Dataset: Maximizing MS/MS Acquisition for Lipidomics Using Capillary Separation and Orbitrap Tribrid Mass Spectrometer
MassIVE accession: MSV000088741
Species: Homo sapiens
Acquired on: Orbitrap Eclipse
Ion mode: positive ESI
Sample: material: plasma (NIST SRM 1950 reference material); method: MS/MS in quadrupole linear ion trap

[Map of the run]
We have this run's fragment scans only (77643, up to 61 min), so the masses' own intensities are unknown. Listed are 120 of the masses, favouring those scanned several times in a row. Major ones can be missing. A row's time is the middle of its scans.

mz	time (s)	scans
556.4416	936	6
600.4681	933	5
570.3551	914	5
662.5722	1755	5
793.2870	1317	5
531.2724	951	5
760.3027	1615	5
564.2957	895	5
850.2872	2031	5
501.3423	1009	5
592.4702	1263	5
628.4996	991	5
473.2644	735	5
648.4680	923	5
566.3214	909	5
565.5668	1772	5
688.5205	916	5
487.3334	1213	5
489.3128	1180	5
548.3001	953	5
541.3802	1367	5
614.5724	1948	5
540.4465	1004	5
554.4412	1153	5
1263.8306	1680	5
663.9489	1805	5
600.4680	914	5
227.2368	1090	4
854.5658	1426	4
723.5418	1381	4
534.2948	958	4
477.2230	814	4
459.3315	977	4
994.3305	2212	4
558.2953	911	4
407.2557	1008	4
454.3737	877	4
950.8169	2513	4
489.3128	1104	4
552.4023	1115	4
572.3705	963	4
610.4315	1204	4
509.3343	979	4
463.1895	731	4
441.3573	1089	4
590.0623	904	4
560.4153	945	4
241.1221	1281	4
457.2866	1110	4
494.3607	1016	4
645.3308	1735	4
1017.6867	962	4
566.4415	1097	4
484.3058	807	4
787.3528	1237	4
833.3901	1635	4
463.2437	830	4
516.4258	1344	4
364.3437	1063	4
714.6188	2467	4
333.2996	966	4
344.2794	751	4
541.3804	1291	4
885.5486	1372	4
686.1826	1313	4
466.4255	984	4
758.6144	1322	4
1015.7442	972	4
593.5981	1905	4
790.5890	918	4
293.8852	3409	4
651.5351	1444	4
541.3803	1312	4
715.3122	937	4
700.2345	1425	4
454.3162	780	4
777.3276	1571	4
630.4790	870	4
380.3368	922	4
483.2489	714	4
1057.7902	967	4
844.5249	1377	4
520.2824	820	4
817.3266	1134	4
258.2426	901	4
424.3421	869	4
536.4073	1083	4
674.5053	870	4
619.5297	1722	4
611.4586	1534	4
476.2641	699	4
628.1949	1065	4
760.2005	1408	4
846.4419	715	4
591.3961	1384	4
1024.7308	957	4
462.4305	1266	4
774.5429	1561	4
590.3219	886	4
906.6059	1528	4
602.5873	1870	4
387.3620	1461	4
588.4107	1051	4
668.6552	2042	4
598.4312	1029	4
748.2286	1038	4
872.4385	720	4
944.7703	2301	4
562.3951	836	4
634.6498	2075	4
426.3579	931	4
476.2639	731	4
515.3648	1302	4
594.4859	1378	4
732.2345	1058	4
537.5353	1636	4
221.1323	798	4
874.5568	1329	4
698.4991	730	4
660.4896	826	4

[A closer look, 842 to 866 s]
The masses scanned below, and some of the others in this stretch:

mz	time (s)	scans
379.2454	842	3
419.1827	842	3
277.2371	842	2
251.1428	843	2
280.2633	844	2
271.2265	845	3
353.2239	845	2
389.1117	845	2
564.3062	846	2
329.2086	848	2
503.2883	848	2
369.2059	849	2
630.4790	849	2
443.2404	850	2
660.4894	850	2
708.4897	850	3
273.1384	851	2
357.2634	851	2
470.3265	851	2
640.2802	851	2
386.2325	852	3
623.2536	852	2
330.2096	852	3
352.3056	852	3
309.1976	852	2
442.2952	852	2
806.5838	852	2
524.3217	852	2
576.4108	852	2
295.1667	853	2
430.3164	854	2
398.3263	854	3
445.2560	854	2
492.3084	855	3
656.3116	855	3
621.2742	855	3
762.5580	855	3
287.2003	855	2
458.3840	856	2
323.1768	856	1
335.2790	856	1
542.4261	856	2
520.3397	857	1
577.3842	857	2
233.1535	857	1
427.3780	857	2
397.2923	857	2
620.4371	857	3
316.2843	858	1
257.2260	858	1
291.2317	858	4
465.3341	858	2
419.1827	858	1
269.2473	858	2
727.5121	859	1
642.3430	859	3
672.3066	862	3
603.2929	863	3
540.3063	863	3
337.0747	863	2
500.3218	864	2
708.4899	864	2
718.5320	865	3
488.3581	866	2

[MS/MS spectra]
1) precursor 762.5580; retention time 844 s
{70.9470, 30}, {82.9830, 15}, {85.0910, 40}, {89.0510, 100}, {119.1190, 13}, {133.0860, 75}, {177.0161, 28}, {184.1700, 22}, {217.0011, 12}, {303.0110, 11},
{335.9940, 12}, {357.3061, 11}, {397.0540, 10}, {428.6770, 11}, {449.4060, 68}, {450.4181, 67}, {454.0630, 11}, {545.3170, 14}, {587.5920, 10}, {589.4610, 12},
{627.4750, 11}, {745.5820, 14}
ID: Not annotated.

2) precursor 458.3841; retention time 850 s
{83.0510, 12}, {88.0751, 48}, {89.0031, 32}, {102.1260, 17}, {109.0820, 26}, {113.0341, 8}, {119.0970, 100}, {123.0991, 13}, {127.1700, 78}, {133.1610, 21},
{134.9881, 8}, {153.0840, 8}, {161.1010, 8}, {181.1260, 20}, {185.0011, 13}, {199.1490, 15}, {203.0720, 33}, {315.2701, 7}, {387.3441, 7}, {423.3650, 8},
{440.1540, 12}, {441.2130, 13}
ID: No annotation.

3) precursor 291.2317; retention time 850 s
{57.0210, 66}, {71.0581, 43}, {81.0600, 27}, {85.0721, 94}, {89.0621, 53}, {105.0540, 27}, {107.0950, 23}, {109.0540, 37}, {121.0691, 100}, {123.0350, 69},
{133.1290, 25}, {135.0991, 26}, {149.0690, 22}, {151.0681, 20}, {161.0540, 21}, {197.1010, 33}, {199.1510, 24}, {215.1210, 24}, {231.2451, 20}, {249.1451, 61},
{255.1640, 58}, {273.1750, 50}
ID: Ion formula probably C19H31O2+. Much of the strong signal is not assigned to this ion.

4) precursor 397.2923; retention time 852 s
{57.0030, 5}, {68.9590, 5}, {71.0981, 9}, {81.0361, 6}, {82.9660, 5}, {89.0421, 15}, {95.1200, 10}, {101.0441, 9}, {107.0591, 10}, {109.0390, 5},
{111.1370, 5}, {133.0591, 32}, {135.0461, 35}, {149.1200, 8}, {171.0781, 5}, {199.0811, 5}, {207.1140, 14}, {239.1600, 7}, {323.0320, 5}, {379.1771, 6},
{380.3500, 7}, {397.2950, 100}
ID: No confident match or formula.

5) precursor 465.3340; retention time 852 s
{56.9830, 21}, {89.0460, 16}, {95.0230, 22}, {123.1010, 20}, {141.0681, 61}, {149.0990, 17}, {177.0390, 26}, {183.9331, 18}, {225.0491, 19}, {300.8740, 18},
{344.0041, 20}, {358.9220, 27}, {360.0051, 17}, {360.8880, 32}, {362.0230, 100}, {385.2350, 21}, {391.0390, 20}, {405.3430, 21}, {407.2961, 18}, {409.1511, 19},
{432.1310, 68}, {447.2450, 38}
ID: Ion formula probably C26H50KO4+. Another ion of the same compound would help confirm this.

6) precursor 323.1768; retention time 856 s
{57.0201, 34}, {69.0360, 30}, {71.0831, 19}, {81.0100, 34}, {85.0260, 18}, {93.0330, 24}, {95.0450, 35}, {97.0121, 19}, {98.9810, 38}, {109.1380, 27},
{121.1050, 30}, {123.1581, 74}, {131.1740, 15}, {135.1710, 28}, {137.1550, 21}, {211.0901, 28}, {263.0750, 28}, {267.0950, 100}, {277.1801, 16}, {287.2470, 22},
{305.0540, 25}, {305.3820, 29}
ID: Unassigned.

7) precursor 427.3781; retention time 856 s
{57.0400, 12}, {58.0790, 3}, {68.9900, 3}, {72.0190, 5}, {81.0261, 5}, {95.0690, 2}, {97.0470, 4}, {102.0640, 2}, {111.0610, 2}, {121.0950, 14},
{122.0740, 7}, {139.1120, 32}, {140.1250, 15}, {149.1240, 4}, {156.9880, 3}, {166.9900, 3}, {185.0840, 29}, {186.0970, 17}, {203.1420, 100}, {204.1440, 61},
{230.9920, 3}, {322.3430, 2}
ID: Ion formula probably C26H51O4+. Much of the strong signal is not assigned to this ion.

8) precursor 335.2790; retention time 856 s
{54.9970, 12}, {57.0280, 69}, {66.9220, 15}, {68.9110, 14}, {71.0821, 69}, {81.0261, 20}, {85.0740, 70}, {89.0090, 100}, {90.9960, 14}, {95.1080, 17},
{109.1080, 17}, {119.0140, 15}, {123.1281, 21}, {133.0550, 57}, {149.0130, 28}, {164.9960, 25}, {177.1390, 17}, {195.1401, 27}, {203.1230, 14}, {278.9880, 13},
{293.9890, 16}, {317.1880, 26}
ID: Ion formula probably C18H39O5+. A better scan would help confirm this.

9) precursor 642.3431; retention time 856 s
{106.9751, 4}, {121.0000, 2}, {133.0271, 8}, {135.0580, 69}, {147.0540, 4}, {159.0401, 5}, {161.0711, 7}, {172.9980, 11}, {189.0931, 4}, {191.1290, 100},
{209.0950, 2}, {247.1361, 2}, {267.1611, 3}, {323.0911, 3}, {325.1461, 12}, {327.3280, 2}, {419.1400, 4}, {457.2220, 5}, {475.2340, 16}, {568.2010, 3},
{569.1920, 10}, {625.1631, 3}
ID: The ion is C39H48NO7+. Confidence 0.95. Class: Benzene and substituted derivatives. A better scan would help confirm this.
Peak formulas, by exact mass:
- 133.0271 = C8H5O2+
- 191.1290 = C12H17NO+•
- 325.1461 = C23H19NO+•
- 457.2220 = C26H33O7+
- 475.2340 = C29H33NO5+•

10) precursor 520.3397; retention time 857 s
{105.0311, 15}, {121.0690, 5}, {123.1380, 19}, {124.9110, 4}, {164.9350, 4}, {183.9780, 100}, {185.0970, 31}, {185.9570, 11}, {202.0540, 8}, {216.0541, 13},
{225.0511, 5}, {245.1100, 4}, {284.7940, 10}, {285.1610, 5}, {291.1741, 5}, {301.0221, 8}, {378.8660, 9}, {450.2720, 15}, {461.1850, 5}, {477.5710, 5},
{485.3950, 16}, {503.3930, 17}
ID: Ion formula probably C26H51NO7P+. A better scan would help confirm this. Confidence 0.78.
Peak formulas, by exact mass:
- 216.0541 = C9H13O4P+•
- 225.0511 = C7H14O6P+
- 285.1610 = C15H26O3P+

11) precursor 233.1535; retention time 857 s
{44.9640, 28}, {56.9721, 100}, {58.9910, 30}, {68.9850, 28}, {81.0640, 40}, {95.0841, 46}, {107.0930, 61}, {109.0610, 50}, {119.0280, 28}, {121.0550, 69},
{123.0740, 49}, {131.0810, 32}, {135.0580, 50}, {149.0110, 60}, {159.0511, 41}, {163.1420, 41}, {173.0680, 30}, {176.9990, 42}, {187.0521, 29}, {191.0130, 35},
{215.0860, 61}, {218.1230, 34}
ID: Unassigned.

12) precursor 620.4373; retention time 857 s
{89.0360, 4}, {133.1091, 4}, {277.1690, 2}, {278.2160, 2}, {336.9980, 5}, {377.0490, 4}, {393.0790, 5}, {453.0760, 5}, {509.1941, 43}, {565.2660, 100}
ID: The ion is C32H62NO10+. A better scan would help confirm this. Much of the strong signal is not assigned to this ion.

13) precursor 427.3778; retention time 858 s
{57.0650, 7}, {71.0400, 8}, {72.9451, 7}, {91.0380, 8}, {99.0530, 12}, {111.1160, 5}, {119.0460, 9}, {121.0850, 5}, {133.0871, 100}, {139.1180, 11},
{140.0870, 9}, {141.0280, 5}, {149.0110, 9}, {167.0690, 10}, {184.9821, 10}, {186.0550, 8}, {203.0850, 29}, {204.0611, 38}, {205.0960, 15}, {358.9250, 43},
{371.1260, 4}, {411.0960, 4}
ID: Ion formula probably C26H51O4+.

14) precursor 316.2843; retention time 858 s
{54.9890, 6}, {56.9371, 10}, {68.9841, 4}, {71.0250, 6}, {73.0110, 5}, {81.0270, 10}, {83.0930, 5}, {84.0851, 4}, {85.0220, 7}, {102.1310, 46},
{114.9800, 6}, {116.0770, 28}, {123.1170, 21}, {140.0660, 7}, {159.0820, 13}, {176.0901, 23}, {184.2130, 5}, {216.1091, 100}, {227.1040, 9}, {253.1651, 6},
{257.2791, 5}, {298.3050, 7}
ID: Ion formula probably C18H38NO3+. Much of the strong signal is not assigned to this ion.

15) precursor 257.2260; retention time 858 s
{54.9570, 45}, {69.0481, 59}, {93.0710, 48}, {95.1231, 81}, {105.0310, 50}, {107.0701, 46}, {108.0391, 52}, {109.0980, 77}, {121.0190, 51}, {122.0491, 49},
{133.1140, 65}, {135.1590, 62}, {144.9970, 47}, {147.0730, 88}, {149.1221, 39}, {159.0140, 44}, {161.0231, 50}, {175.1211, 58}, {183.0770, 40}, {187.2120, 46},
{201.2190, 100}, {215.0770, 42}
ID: Unassigned.

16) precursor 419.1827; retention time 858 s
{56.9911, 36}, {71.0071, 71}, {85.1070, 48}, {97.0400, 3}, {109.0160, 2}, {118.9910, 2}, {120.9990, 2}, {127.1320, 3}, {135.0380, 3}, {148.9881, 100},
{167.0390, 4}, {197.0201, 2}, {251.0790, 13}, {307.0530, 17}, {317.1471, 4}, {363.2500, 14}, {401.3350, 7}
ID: Ion formula probably C24H28NaO5+. Another ion of the same compound would help confirm this. Much of the strong signal is not assigned to this ion.

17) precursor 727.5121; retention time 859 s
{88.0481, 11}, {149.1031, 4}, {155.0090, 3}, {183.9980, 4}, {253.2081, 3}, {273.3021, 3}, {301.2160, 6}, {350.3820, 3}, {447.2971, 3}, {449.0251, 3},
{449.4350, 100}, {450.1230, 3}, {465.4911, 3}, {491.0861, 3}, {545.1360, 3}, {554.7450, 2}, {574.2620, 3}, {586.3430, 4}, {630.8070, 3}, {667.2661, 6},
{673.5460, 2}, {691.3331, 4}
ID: Ion formula probably C42H72NaO8+. Confidence 0.54.
Peak formulas, by exact mass:
- 301.2160 = C20H29O2+
- 449.4350 = C30H57O2+

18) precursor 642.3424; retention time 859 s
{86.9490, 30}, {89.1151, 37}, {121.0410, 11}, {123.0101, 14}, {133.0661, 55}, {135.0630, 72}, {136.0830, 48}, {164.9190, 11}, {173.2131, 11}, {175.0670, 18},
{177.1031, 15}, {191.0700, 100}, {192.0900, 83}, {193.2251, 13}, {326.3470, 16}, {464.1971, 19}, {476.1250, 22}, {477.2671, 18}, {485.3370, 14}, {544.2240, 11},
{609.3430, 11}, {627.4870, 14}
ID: The ion is C39H48NO7+. A better scan would help confirm this. Much of the strong signal is not assigned to this ion.

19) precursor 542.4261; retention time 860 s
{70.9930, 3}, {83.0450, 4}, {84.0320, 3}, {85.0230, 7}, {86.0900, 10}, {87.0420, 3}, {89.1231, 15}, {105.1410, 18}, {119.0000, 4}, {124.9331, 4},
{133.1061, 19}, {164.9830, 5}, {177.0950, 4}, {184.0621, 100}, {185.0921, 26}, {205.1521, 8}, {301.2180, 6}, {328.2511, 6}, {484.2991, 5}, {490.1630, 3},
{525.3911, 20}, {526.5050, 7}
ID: Ion formula probably C27H60NO9+. A better scan would help confirm this.

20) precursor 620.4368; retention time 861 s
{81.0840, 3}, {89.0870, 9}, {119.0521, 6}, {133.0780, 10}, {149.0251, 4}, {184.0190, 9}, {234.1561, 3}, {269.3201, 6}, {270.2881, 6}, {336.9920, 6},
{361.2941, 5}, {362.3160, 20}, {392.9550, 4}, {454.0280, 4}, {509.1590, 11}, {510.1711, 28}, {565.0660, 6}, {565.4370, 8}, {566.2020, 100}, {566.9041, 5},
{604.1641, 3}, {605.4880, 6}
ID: The ion is C32H62NO10+. A better scan would help confirm this. Much of the strong signal is not assigned to this ion.

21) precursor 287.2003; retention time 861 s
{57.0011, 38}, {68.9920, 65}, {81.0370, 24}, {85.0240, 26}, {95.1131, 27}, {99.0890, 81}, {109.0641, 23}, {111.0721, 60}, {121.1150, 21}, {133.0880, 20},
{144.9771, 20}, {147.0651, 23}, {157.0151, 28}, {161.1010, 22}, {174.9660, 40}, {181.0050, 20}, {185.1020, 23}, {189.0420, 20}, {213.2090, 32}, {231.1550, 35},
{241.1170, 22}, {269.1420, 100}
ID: Ion formula probably C19H27O2+. A better scan would help confirm this. Much of the strong signal is not assigned to this ion.

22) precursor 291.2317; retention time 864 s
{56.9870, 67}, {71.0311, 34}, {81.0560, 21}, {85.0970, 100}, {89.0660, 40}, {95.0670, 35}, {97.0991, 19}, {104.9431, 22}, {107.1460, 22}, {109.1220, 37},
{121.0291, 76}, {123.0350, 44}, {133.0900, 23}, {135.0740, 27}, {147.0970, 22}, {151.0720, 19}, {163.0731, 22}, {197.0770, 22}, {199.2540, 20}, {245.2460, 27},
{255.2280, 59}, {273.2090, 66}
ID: Ion formula probably C19H31O2+. Much of the strong signal is not assigned to this ion.

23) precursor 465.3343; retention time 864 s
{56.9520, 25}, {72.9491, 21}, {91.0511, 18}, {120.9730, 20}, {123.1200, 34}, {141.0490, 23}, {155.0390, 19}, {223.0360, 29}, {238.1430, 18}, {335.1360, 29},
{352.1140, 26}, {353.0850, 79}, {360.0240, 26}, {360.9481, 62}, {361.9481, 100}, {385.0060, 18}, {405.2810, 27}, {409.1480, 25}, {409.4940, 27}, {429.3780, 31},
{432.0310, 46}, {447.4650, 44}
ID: Ion formula probably C26H50KO4+. Another ion of the same compound would help confirm this.

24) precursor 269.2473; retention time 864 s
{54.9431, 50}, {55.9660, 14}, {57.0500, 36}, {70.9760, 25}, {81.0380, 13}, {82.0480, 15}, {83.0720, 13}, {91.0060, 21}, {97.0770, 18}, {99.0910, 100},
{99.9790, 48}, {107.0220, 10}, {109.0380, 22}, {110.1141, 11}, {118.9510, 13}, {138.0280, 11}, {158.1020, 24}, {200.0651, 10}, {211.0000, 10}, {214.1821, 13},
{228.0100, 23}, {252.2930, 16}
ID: Ion formula probably C17H33O2+. A better scan would help confirm this. Much of the strong signal is not assigned to this ion.

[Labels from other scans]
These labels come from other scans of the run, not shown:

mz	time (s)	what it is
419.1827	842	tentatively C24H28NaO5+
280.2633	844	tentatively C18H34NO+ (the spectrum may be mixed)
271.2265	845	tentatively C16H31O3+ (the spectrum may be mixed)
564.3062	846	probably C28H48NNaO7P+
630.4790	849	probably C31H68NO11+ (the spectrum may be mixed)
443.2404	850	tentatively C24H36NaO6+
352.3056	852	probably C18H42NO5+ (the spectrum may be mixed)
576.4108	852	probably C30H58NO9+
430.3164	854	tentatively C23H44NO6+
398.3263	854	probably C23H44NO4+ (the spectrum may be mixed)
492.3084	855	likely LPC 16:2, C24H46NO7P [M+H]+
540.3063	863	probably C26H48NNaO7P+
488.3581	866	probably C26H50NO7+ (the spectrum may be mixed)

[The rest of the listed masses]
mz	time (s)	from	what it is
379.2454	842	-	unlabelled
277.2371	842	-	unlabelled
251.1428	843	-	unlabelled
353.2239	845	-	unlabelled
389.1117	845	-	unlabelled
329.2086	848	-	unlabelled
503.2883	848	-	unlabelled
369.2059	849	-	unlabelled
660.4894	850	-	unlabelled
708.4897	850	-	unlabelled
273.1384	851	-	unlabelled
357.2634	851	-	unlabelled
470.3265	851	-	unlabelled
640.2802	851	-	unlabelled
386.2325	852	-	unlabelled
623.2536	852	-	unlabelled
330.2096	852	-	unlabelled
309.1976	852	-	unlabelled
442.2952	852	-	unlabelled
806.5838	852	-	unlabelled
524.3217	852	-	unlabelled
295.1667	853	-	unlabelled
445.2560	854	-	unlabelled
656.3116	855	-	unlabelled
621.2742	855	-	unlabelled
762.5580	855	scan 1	unlabelled
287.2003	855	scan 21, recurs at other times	tentatively C19H27O2+ (the spectrum may be mixed) (perhaps background, or a peak's tail)
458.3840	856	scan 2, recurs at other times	unlabelled (perhaps background, or a peak's tail)
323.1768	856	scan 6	unlabelled
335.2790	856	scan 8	tentatively C18H39O5+
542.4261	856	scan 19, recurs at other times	tentatively C27H60NO9+ (perhaps background, or a peak's tail)
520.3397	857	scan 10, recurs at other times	tentatively C26H51NO7P+ (perhaps background, or a peak's tail)
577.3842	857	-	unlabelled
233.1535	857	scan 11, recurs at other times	unlabelled (perhaps background, or a peak's tail)
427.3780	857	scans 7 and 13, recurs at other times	tentatively C26H51O4+ (the spectrum may be mixed) (perhaps background, or a peak's tail)
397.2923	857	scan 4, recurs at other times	unlabelled (perhaps background, or a peak's tail)
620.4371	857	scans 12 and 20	probably C32H62NO10+ (the spectrum may be mixed)
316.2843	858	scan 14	tentatively C18H38NO3+ (the spectrum may be mixed)
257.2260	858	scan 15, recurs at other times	unlabelled (perhaps background, or a peak's tail)
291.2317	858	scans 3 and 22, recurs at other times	tentatively C19H31O2+ (the spectrum may be mixed) (perhaps background, or a peak's tail)
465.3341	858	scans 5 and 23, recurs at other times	tentatively C26H50KO4+ (perhaps background, or a peak's tail)
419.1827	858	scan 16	tentatively C24H28NaO5+ (the spectrum may be mixed)
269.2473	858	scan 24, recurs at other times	tentatively C17H33O2+ (the spectrum may be mixed) (perhaps background, or a peak's tail)
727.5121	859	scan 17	tentatively C42H72NaO8+
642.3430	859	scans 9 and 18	probably C39H48NO7+
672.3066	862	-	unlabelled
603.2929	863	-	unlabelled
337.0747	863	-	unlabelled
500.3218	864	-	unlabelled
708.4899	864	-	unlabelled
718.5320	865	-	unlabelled